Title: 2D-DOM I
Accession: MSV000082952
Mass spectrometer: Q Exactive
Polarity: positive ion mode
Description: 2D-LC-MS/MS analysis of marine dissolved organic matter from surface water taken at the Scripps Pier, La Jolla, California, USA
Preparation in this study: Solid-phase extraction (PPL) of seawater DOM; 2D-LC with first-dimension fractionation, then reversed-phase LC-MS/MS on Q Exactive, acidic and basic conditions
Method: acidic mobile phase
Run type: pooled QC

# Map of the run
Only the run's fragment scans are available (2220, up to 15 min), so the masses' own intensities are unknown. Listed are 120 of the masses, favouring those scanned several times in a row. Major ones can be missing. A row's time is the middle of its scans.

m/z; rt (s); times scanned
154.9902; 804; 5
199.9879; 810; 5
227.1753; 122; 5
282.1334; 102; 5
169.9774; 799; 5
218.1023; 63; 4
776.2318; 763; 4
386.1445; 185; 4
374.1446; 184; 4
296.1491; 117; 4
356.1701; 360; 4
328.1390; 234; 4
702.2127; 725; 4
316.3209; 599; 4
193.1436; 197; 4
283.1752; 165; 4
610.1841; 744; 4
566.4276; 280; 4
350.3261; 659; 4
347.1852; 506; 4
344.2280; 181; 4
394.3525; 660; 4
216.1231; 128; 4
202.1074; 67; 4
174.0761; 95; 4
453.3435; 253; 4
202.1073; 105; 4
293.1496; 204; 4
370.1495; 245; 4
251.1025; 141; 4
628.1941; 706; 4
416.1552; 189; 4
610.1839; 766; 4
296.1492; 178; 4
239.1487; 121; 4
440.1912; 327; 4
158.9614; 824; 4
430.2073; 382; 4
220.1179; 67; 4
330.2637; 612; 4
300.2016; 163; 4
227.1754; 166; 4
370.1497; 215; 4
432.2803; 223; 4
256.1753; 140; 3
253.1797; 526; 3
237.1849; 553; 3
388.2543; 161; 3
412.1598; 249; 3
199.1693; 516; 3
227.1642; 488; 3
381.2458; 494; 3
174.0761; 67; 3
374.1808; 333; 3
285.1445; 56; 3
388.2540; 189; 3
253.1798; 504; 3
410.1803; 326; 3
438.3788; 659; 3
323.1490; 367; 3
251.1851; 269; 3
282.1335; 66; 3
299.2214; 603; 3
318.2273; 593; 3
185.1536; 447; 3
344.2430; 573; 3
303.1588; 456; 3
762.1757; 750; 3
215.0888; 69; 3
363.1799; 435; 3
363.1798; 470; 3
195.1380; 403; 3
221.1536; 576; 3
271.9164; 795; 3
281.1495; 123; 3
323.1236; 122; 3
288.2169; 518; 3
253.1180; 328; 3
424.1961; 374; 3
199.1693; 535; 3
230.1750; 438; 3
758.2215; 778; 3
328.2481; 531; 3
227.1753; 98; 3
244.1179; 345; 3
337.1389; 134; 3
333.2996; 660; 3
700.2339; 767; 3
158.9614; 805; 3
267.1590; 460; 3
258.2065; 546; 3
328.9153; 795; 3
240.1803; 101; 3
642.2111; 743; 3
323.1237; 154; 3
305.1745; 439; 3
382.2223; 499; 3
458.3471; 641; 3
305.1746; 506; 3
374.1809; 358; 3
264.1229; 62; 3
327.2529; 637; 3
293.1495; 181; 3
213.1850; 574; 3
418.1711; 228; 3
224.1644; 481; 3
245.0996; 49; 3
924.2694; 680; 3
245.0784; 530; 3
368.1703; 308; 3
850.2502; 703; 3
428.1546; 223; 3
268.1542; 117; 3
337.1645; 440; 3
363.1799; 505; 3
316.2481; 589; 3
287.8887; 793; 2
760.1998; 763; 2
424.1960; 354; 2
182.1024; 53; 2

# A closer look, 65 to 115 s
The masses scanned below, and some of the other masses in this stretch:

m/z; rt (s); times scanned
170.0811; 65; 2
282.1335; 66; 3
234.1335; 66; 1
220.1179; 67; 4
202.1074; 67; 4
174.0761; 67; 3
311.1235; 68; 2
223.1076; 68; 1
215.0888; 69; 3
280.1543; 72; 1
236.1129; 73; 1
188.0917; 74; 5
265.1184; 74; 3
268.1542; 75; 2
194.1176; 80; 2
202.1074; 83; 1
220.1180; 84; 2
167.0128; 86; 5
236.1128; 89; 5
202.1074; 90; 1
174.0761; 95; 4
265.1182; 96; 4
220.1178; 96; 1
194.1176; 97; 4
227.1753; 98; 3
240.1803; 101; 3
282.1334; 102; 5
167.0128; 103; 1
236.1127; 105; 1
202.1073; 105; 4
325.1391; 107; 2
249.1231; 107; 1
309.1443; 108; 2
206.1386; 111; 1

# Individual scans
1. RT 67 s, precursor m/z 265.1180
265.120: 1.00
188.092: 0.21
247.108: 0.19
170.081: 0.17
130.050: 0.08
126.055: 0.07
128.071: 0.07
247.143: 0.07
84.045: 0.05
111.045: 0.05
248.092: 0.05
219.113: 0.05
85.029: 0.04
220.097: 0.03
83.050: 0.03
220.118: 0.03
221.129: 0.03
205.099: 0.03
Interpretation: The ion is C13H17N2O4+.
Peak formulas, by exact mass: 265.120: precursor; 248.092: C13H14NO4+; 247.108: C13H15N2O3+; 221.129: C12H17N2O2+; 220.097: C12H14NO3+; 219.113: C12H15N2O2+; 205.099: C11H13N2O2+; 188.092: C8H14NO4+; 170.081: C8H12NO3+; 130.050: C5H8NO3+; 128.071: C6H10NO2+; 126.055: C6H8NO2+; 111.045: C6H7O2+; 85.029: C4H5O2+; 84.045: C4H6NO+; 83.050: C5H7O+

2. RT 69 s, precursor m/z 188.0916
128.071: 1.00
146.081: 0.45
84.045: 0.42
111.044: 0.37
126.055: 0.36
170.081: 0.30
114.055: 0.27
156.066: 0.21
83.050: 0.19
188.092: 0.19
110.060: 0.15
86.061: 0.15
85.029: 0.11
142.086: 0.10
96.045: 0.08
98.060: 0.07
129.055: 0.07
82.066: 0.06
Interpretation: The ion is C8H14NO4+. Likely class: Organooxygen compounds. Possibly formed in the source.
Peak formulas, by exact mass: 188.092: precursor; 170.081: C8H12NO3+; 156.066: C7H10NO3+; 146.081: C6H12NO3+; 142.086: C7H12NO2+; 129.055: C6H9O3+; 128.071: C6H10NO2+; 126.055: C6H8NO2+; 114.055: C5H8NO2+; 111.044: C6H7O2+; 110.060: C6H8NO+; 98.060: C5H8NO+; 96.045: C5H6NO+; 86.061: C4H8NO+; 85.029: C4H5O2+; 84.045: C4H6NO+; 83.050: C5H7O+; 82.066: C5H8N+

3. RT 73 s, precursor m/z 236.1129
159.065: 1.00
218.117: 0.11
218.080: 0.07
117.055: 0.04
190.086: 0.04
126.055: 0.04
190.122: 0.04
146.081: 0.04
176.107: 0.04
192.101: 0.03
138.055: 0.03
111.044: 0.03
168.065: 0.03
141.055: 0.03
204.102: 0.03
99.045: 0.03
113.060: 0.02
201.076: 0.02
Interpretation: Likely triacetin, CC(=O)OCC(COC(C)=O)OC(C)=O (C9H14O6, [M+NH4]+).
Structure candidates for C9H14O6 [M+NH4]+, most likely first: triacetin, CC(=O)OCC(COC(C)=O)OC(C)=O 0.78; 1,1-diacetyloxypropan-2-yl acetate, CC(=O)OC(C)C(OC(C)=O)OC(C)=O 0.04; none of these 0.18
Peak formulas, by exact mass: 159.065: C7H11O4+; 117.055: C5H9O3+

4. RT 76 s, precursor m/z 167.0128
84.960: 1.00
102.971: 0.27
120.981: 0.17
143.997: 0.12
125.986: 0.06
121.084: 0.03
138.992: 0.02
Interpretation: Likely inorganic or metal-containing ion.

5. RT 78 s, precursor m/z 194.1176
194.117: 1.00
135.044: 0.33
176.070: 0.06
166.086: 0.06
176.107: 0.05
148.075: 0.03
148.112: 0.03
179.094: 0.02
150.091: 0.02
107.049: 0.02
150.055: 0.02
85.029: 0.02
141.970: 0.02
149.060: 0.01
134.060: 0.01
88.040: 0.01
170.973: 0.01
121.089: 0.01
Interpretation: Ion C11H16NO2+, likely [M+H]+ of C11H15NO2; structure open.
Structure candidates for C11H15NO2 [M+H]+, most likely first: 2-phenyl-2-(propylamino)acetic acid, CCCNC(C(=O)O)c1ccccc1 0.13; 2-phenyl-2-(trimethylazaniumyl)acetate, C[N+](C)(C)C(C(=O)[O-])c1ccccc1 0.07; none of these 0.80
Peak formulas, by exact mass: 194.117: precursor; 176.107: C11H14NO+; 166.086: C9H12NO2+; 150.091: C9H12NO+; 150.055: C8H8NO2+; 149.060: C9H9O2+; 148.112: C10H14N+; 135.044: C8H7O2+; 134.060: C8H8NO+; 107.049: C7H7O+; 85.029: C4H5O2+

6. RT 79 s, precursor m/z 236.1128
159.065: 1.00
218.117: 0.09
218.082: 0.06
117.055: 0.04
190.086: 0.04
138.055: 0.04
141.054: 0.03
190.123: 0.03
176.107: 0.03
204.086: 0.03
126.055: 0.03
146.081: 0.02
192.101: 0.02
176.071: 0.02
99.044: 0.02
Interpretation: Likely triacetin, CC(=O)OCC(COC(C)=O)OC(C)=O (C9H14O6, [M+NH4]+).
Structure candidates for C9H14O6 [M+NH4]+, most likely first: triacetin, CC(=O)OCC(COC(C)=O)OC(C)=O 0.79; 1,1-diacetyloxypropan-2-yl acetate, CC(=O)OC(C)C(OC(C)=O)OC(C)=O 0.04; none of these 0.17
Peak formulas, by exact mass: 159.065: C7H11O4+; 117.055: C5H9O3+

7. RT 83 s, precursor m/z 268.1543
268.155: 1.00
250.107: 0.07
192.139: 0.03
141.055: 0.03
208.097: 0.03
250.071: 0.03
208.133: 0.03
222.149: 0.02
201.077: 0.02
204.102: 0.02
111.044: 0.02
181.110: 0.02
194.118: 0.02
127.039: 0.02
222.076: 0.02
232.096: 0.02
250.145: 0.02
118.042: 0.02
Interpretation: The ion is C14H22NO4+.
Peak formulas, by exact mass: 268.155: precursor; 250.145: C14H20NO3+; 222.149: C13H20NO2+; 208.133: C12H18NO2+; 208.097: C11H14NO3+; 204.102: C12H14NO2+; 194.118: C11H16NO2+; 192.139: C12H18NO+; 181.110: C10H15NO2+•; 141.055: C7H9O3+; 127.039: C6H7O3+; 118.042: C8H6O+•; 111.044: C6H7O2+

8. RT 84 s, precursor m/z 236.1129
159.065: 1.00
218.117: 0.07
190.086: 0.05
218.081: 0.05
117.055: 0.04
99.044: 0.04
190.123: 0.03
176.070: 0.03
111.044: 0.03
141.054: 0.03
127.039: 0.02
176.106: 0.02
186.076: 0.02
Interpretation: Likely triacetin, CC(=O)OCC(COC(C)=O)OC(C)=O (C9H14O6, [M+NH4]+).
Structure candidates for C9H14O6 [M+NH4]+, most likely first: triacetin, CC(=O)OCC(COC(C)=O)OC(C)=O 0.79; 1,1-diacetyloxypropan-2-yl acetate, CC(=O)OC(C)C(OC(C)=O)OC(C)=O 0.04; none of these 0.17
Peak formulas, by exact mass: 159.065: C7H11O4+; 117.055: C5H9O3+

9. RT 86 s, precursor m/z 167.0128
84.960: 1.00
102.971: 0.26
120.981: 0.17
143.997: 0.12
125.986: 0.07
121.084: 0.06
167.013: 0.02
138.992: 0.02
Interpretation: Likely inorganic or metal-containing ion.

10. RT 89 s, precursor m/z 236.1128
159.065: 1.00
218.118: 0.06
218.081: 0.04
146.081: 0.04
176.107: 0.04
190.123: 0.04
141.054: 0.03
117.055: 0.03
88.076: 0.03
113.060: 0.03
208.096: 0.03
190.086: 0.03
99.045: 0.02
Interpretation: Likely triacetin, CC(=O)OCC(COC(C)=O)OC(C)=O (C9H14O6, [M+NH4]+).
Structure candidates for C9H14O6 [M+NH4]+, most likely first: triacetin, CC(=O)OCC(COC(C)=O)OC(C)=O 0.79; 1,1-diacetyloxypropan-2-yl acetate, CC(=O)OC(C)C(OC(C)=O)OC(C)=O 0.04; none of these 0.17
Peak formulas, by exact mass: 159.065: C7H11O4+

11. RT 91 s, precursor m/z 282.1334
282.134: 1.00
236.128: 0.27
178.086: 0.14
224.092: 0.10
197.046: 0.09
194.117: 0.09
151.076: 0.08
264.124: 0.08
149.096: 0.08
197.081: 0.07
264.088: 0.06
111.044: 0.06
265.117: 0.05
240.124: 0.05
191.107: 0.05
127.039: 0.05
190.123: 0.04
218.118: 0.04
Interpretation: [M+H]+ of C14H19NO5; a weak lead is CC(=O)CC(C)NC(Cc1ccc(O)c(O)c1)C(=O)O or something close to it.
Peak formulas, by exact mass: 282.134: precursor; 264.124: C14H18NO4+; 240.124: C12H18NO4+; 236.128: C13H18NO3+; 224.092: C11H14NO4+; 218.118: C13H16NO2+; 197.081: C10H13O4+; 197.046: C9H9O5+; 194.117: C11H16NO2+; 191.107: C12H15O2+; 190.123: C12H16NO+; 178.086: C10H12NO2+; 151.076: C9H11O2+; 149.096: C10H13O+; 127.039: C6H7O3+; 111.044: C6H7O2+

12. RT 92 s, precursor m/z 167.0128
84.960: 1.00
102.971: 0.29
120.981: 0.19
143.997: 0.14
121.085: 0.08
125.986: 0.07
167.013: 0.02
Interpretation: Likely inorganic or metal-containing ion.

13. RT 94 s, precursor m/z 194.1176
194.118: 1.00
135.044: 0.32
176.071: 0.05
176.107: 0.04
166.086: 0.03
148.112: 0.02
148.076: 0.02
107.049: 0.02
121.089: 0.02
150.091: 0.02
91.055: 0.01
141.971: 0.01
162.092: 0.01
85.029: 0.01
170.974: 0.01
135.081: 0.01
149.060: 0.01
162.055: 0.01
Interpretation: Ion C11H16NO2+, likely [M+H]+ of C11H15NO2; structure open.
Structure candidates for C11H15NO2 [M+H]+, most likely first: 2-phenyl-2-(propylamino)acetic acid, CCCNC(C(=O)O)c1ccccc1 0.13; 2-phenyl-2-(trimethylazaniumyl)acetate, C[N+](C)(C)C(C(=O)[O-])c1ccccc1 0.07; none of these 0.80
Peak formulas, by exact mass: 194.118: precursor; 176.107: C11H14NO+; 166.086: C9H12NO2+; 150.091: C9H12NO+; 148.112: C10H14N+; 148.076: C9H10NO+; 135.044: C8H7O2+; 107.049: C7H7O+; 91.055: C7H7+

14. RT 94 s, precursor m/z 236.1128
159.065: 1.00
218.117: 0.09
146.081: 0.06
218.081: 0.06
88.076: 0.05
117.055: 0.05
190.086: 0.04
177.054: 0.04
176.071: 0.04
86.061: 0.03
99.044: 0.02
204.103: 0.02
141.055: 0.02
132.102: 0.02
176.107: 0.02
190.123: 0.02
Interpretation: Likely triacetin, CC(=O)OCC(COC(C)=O)OC(C)=O (C9H14O6, [M+NH4]+).
Structure candidates for C9H14O6 [M+NH4]+, most likely first: triacetin, CC(=O)OCC(COC(C)=O)OC(C)=O 0.79; 1,1-diacetyloxypropan-2-yl acetate, CC(=O)OC(C)C(OC(C)=O)OC(C)=O 0.04; none of these 0.17
Peak formulas, by exact mass: 159.065: C7H11O4+; 117.055: C5H9O3+

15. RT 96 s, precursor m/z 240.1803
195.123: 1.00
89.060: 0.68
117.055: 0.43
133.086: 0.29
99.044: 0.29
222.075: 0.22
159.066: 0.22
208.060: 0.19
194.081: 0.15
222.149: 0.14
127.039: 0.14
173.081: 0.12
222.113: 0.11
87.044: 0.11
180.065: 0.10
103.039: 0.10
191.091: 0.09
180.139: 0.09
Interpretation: Ion C10H26NO5+, likely [M+NH4]+ of C10H22O5; structure open. A better scan would help confirm this.
Peak formulas, by exact mass: 195.123: C8H19O5+; 117.055: C5H9O3+; 103.039: C4H7O3+; 99.044: C5H7O2+; 89.060: C4H9O2+; 87.044: C4H7O2+

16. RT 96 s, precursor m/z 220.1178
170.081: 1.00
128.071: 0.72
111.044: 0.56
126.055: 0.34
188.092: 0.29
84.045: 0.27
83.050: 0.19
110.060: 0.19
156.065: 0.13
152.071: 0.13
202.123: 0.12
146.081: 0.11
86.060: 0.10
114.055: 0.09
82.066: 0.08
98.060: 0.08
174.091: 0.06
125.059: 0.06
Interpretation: Ion C9H18NO5+, likely [M+H]+ of C9H17NO5; structure open. Likely class: Organooxygen compounds.
Peak formulas, by exact mass: 188.092: C8H14NO4+; 170.081: C8H12NO3+; 156.065: C7H10NO3+; 152.071: C8H10NO2+; 146.081: C6H12NO3+; 128.071: C6H10NO2+; 126.055: C6H8NO2+; 125.059: C7H9O2+; 114.055: C5H8NO2+; 111.044: C6H7O2+; 110.060: C6H8NO+; 98.060: C5H8NO+; 86.060: C4H8NO+; 84.045: C4H6NO+; 83.050: C5H7O+; 82.066: C5H8N+

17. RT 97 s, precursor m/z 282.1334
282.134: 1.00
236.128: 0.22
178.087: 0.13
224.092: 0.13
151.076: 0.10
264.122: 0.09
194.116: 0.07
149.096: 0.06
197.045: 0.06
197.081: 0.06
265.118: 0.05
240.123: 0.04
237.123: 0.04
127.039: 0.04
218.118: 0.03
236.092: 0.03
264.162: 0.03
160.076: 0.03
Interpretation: [M+H]+ of C14H19NO5; a weak lead is CC(=O)CC(C)NC(Cc1ccc(O)c(O)c1)C(=O)O or something close to it.
Peak formulas, by exact mass: 282.134: precursor; 240.123: C12H18NO4+; 236.128: C13H18NO3+; 236.092: C12H14NO4+; 224.092: C11H14NO4+; 218.118: C13H16NO2+; 197.081: C10H13O4+; 197.045: C9H9O5+; 178.087: C10H12NO2+; 160.076: C10H10NO+; 151.076: C9H11O2+; 149.096: C10H13O+; 127.039: C6H7O3+

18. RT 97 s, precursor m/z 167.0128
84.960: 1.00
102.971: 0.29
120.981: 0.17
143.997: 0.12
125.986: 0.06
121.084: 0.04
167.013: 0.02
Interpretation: Likely inorganic or metal-containing ion.

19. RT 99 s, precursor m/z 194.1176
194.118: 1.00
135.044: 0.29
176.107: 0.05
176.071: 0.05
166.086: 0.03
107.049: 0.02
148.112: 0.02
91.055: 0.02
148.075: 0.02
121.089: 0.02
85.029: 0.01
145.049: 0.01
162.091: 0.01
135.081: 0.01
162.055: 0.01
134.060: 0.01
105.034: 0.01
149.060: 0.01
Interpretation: Ion C11H16NO2+, likely [M+H]+ of C11H15NO2; structure open.
Structure candidates for C11H15NO2 [M+H]+, most likely first: 2-phenyl-2-(propylamino)acetic acid, CCCNC(C(=O)O)c1ccccc1 0.14; 2-phenyl-2-(trimethylazaniumyl)acetate, C[N+](C)(C)C(C(=O)[O-])c1ccccc1 0.07; none of these 0.79
Peak formulas, by exact mass: 194.118: precursor; 176.107: C11H14NO+; 166.086: C9H12NO2+; 148.112: C10H14N+; 148.075: C9H10NO+; 135.044: C8H7O2+; 107.049: C7H7O+; 91.055: C7H7+

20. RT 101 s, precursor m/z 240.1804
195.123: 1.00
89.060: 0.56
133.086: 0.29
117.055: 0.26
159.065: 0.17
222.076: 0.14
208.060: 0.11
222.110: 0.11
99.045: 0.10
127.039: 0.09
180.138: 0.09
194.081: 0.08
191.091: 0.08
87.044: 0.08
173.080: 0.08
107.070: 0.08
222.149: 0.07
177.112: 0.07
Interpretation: Ion C10H26NO5+, likely [M+NH4]+ of C10H22O5; structure open. Likely class: Organooxygen compounds.
Structure candidates for C10H22O5 [M+NH4]+, most likely first: 3,6,9,12-Tetraoxatetradecan-1-ol, CCOCCOCCOCCOCCO 0.43; none of these 0.57
Peak formulas, by exact mass: 195.123: C8H19O5+; 177.112: C8H17O4+; 117.055: C5H9O3+; 107.070: C4H11O3+; 99.045: C5H7O2+; 89.060: C4H9O2+; 87.044: C4H7O2+

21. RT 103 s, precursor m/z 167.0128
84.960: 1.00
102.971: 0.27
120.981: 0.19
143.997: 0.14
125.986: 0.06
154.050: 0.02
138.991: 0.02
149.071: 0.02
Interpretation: Likely inorganic or metal-containing ion.

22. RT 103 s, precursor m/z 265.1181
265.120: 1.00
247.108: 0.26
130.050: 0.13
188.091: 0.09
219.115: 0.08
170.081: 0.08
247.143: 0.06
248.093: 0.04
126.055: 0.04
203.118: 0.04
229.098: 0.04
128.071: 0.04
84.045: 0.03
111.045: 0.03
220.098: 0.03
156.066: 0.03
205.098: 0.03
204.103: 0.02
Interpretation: Ion C13H17N2O4+, likely [M+H]+ of C13H16N2O4; structure open.
Peak formulas, by exact mass: 265.120: precursor; 248.093: C13H14NO4+; 247.108: C13H15N2O3+; 229.098: C13H13N2O2+; 220.098: C12H14NO3+; 205.098: C11H13N2O2+; 204.103: C12H14NO2+; 203.118: C12H15N2O+; 170.081: C8H12NO3+; 156.066: C7H10NO3+; 130.050: C5H8NO3+; 128.071: C6H10NO2+; 126.055: C6H8NO2+; 111.045: C6H7O2+; 84.045: C4H6NO+

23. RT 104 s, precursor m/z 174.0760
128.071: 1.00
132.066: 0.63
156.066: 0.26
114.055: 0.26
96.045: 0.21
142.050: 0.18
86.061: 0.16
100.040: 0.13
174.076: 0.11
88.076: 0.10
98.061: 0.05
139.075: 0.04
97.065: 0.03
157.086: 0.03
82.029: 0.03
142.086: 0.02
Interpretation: Ion C7H12NO4+, likely [M+H]+ of C7H11NO4; structure open. Likely class: Carboxylic acids and derivatives.
Peak formulas, by exact mass: 174.076: precursor; 156.066: C7H10NO3+; 142.050: C6H8NO3+; 132.066: C5H10NO3+; 128.071: C6H10NO2+; 114.055: C5H8NO2+; 100.040: C4H6NO2+; 98.061: C5H8NO+; 96.045: C5H6NO+; 88.076: C4H10NO+; 86.061: C4H8NO+

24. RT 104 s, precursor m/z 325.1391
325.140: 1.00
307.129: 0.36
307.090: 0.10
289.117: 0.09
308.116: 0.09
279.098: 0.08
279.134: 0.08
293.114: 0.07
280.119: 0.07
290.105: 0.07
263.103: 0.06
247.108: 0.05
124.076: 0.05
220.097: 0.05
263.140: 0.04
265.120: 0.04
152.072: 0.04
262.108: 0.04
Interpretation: Ion C15H21N2O6+, likely [M+H]+ of C15H20N2O6; structure open.

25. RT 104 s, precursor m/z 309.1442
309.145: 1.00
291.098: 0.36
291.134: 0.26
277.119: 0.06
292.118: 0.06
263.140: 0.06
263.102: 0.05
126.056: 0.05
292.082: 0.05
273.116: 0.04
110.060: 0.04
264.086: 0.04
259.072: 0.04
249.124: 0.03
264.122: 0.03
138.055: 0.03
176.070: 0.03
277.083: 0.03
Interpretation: Best ion formula, uncertain: C15H21N2O5+.

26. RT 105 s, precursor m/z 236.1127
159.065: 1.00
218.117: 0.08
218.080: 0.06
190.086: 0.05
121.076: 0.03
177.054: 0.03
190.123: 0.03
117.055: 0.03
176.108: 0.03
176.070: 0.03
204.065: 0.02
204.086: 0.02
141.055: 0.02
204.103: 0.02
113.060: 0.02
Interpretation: Likely triacetin, CC(=O)OCC(COC(C)=O)OC(C)=O (C9H14O6, [M+NH4]+).
Structure candidates for C9H14O6 [M+NH4]+, most likely first: triacetin, CC(=O)OCC(COC(C)=O)OC(C)=O 0.79; 1,1-diacetyloxypropan-2-yl acetate, CC(=O)OC(C)C(OC(C)=O)OC(C)=O 0.04; none of these 0.17
Peak formulas, by exact mass: 159.065: C7H11O4+

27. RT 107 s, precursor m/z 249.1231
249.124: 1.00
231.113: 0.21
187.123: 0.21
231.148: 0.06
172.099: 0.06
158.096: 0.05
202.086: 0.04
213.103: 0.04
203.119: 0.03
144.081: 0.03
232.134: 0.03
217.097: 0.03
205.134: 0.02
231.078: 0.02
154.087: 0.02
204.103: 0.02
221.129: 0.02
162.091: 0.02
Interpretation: Ion C13H17N2O3+, likely [M+H]+ of C13H16N2O3; structure open.
Peak formulas, by exact mass: 249.124: precursor; 231.113: C13H15N2O2+; 221.129: C12H17N2O2+; 217.097: C12H13N2O2+; 213.103: C13H13N2O+; 205.134: C12H17N2O+; 204.103: C12H14NO2+; 203.119: C12H15N2O+; 202.086: C12H12NO2+; 187.123: C12H15N2+; 162.091: C10H12NO+; 158.096: C11H12N+; 154.087: C8H12NO2+; 144.081: C10H10N+

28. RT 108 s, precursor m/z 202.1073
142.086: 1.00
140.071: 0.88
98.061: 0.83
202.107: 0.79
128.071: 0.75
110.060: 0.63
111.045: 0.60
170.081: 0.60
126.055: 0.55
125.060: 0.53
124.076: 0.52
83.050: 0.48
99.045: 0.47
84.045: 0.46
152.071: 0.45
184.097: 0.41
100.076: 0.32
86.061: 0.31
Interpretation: The ion is C9H16NO4+.
Peak formulas, by exact mass: 202.107: precursor; 184.097: C9H14NO3+; 170.081: C8H12NO3+; 152.071: C8H10NO2+; 142.086: C7H12NO2+; 140.071: C7H10NO2+; 128.071: C6H10NO2+; 126.055: C6H8NO2+; 125.060: C7H9O2+; 124.076: C7H10NO+; 111.045: C6H7O2+; 110.060: C6H8NO+; 100.076: C5H10NO+; 99.045: C5H7O2+; 98.061: C5H8NO+; 86.061: C4H8NO+; 84.045: C4H6NO+; 83.050: C5H7O+

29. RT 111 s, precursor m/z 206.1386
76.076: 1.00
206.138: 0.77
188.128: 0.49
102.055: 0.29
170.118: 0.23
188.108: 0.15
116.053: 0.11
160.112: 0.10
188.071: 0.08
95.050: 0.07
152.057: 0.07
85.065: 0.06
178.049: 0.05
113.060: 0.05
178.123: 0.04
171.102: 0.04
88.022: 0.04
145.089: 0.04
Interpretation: Level 3: C9H19NO4 | [M+H]+ | Dexpanthenol or isomer | CC(C)(CO)C(O)C(=O)NCCCO. Belongs to Lipids and lipid-like molecules > Fatty Acyls.
Peak formulas, by exact mass: 206.138: precursor; 188.128: C9H18NO3+; 170.118: C9H16NO2+; 113.060: C6H9O2+; 102.055: C4H8NO2+; 95.050: C6H7O+; 85.065: C5H9O+; 76.076: C3H10NO+

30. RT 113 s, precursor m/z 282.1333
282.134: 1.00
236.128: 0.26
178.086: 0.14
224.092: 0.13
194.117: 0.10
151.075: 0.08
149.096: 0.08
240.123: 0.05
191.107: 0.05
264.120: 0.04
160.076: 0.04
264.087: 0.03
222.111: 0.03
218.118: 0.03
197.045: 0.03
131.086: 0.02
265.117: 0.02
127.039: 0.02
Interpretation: Ion C14H20NO5+, likely [M+H]+ of C14H19NO5; structure open. Likely class: Carboxylic acids and derivatives.
Structure candidates for C14H19NO5 [M+H]+, most likely first: CC(=O)C=CC=C(C)C1CNC(C(=O)O)C1CC(=O)O (in silico) 0.22; none of these 0.78
Peak formulas, by exact mass: 282.134: precursor; 240.123: C12H18NO4+; 236.128: C13H18NO3+; 224.092: C11H14NO4+; 218.118: C13H16NO2+; 197.045: C9H9O5+; 194.117: C11H16NO2+; 191.107: C12H15O2+; 178.086: C10H12NO2+; 160.076: C10H10NO+; 151.075: C9H11O2+; 149.096: C10H13O+; 131.086: C10H11+; 127.039: C6H7O3+

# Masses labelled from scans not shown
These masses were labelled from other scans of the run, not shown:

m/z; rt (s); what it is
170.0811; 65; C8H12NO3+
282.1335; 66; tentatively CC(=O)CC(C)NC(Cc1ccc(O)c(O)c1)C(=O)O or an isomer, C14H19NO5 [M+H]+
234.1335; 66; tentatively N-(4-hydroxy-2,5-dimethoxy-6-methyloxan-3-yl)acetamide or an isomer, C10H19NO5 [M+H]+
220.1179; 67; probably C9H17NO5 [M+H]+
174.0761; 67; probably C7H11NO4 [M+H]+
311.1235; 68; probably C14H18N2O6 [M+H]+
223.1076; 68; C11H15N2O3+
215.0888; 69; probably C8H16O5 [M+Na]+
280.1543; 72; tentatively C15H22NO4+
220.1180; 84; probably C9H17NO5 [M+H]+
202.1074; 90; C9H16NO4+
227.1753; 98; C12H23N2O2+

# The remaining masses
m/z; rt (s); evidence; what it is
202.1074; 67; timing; probably [M+H-H2O]+ of the molecule that gives 220.1179 (C9H17NO5)
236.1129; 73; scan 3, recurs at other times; likely triacetin, C9H14O6 [M+NH4]+ (perhaps background, or a peak's tail)
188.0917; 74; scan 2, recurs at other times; C8H14NO4+ (perhaps background, or a peak's tail)
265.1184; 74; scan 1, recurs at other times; C13H17N2O4+ (perhaps background, or a peak's tail)
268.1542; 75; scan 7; C14H22NO4+
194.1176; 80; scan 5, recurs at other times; probably C11H15NO2 [M+H]+ (perhaps background, or a peak's tail)
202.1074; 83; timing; probably [M+H-H2O]+ of the molecule that gives 220.1180 (C9H17NO5)
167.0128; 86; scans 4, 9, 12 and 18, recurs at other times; probably an inorganic or metal-containing ion (perhaps background, or a peak's tail)
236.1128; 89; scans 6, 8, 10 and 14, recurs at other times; likely triacetin, C9H14O6 [M+NH4]+ (perhaps background, or a peak's tail)
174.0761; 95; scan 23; probably C7H11NO4 [M+H]+
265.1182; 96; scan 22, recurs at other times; probably C13H16N2O4 [M+H]+ (perhaps background, or a peak's tail)
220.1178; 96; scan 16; probably C9H17NO5 [M+H]+
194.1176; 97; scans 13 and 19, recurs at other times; probably C11H15NO2 [M+H]+ (perhaps background, or a peak's tail)
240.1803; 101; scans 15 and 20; probably C10H22O5 [M+NH4]+
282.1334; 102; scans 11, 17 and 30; tentatively CC(=O)CC(C)NC(Cc1ccc(O)c(O)c1)C(=O)O or an isomer, C14H19NO5 [M+H]+
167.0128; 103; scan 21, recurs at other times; probably an inorganic or metal-containing ion (perhaps background, or a peak's tail)
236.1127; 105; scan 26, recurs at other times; likely triacetin, C9H14O6 [M+NH4]+ (perhaps background, or a peak's tail)
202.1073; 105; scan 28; C9H16NO4+
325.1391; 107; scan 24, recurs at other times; probably C15H20N2O6 [M+H]+ (perhaps background, or a peak's tail)
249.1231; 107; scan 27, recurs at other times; probably C13H16N2O3 [M+H]+ (perhaps background, or a peak's tail)
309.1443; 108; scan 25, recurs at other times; tentatively C15H21N2O5+ (perhaps background, or a peak's tail)
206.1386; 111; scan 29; tentatively Dexpanthenol or an isomer, C9H19NO4 [M+H]+

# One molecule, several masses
- At 67 s, 2 masses probably come from one molecule, C9H17NO5: 220.1179 [M+H]+ and 202.1074 [M+H-H2O]+.
- At 84 s, 2 masses probably come from one molecule, C9H17NO5: 220.1180 [M+H]+ and 202.1074 [M+H-H2O]+.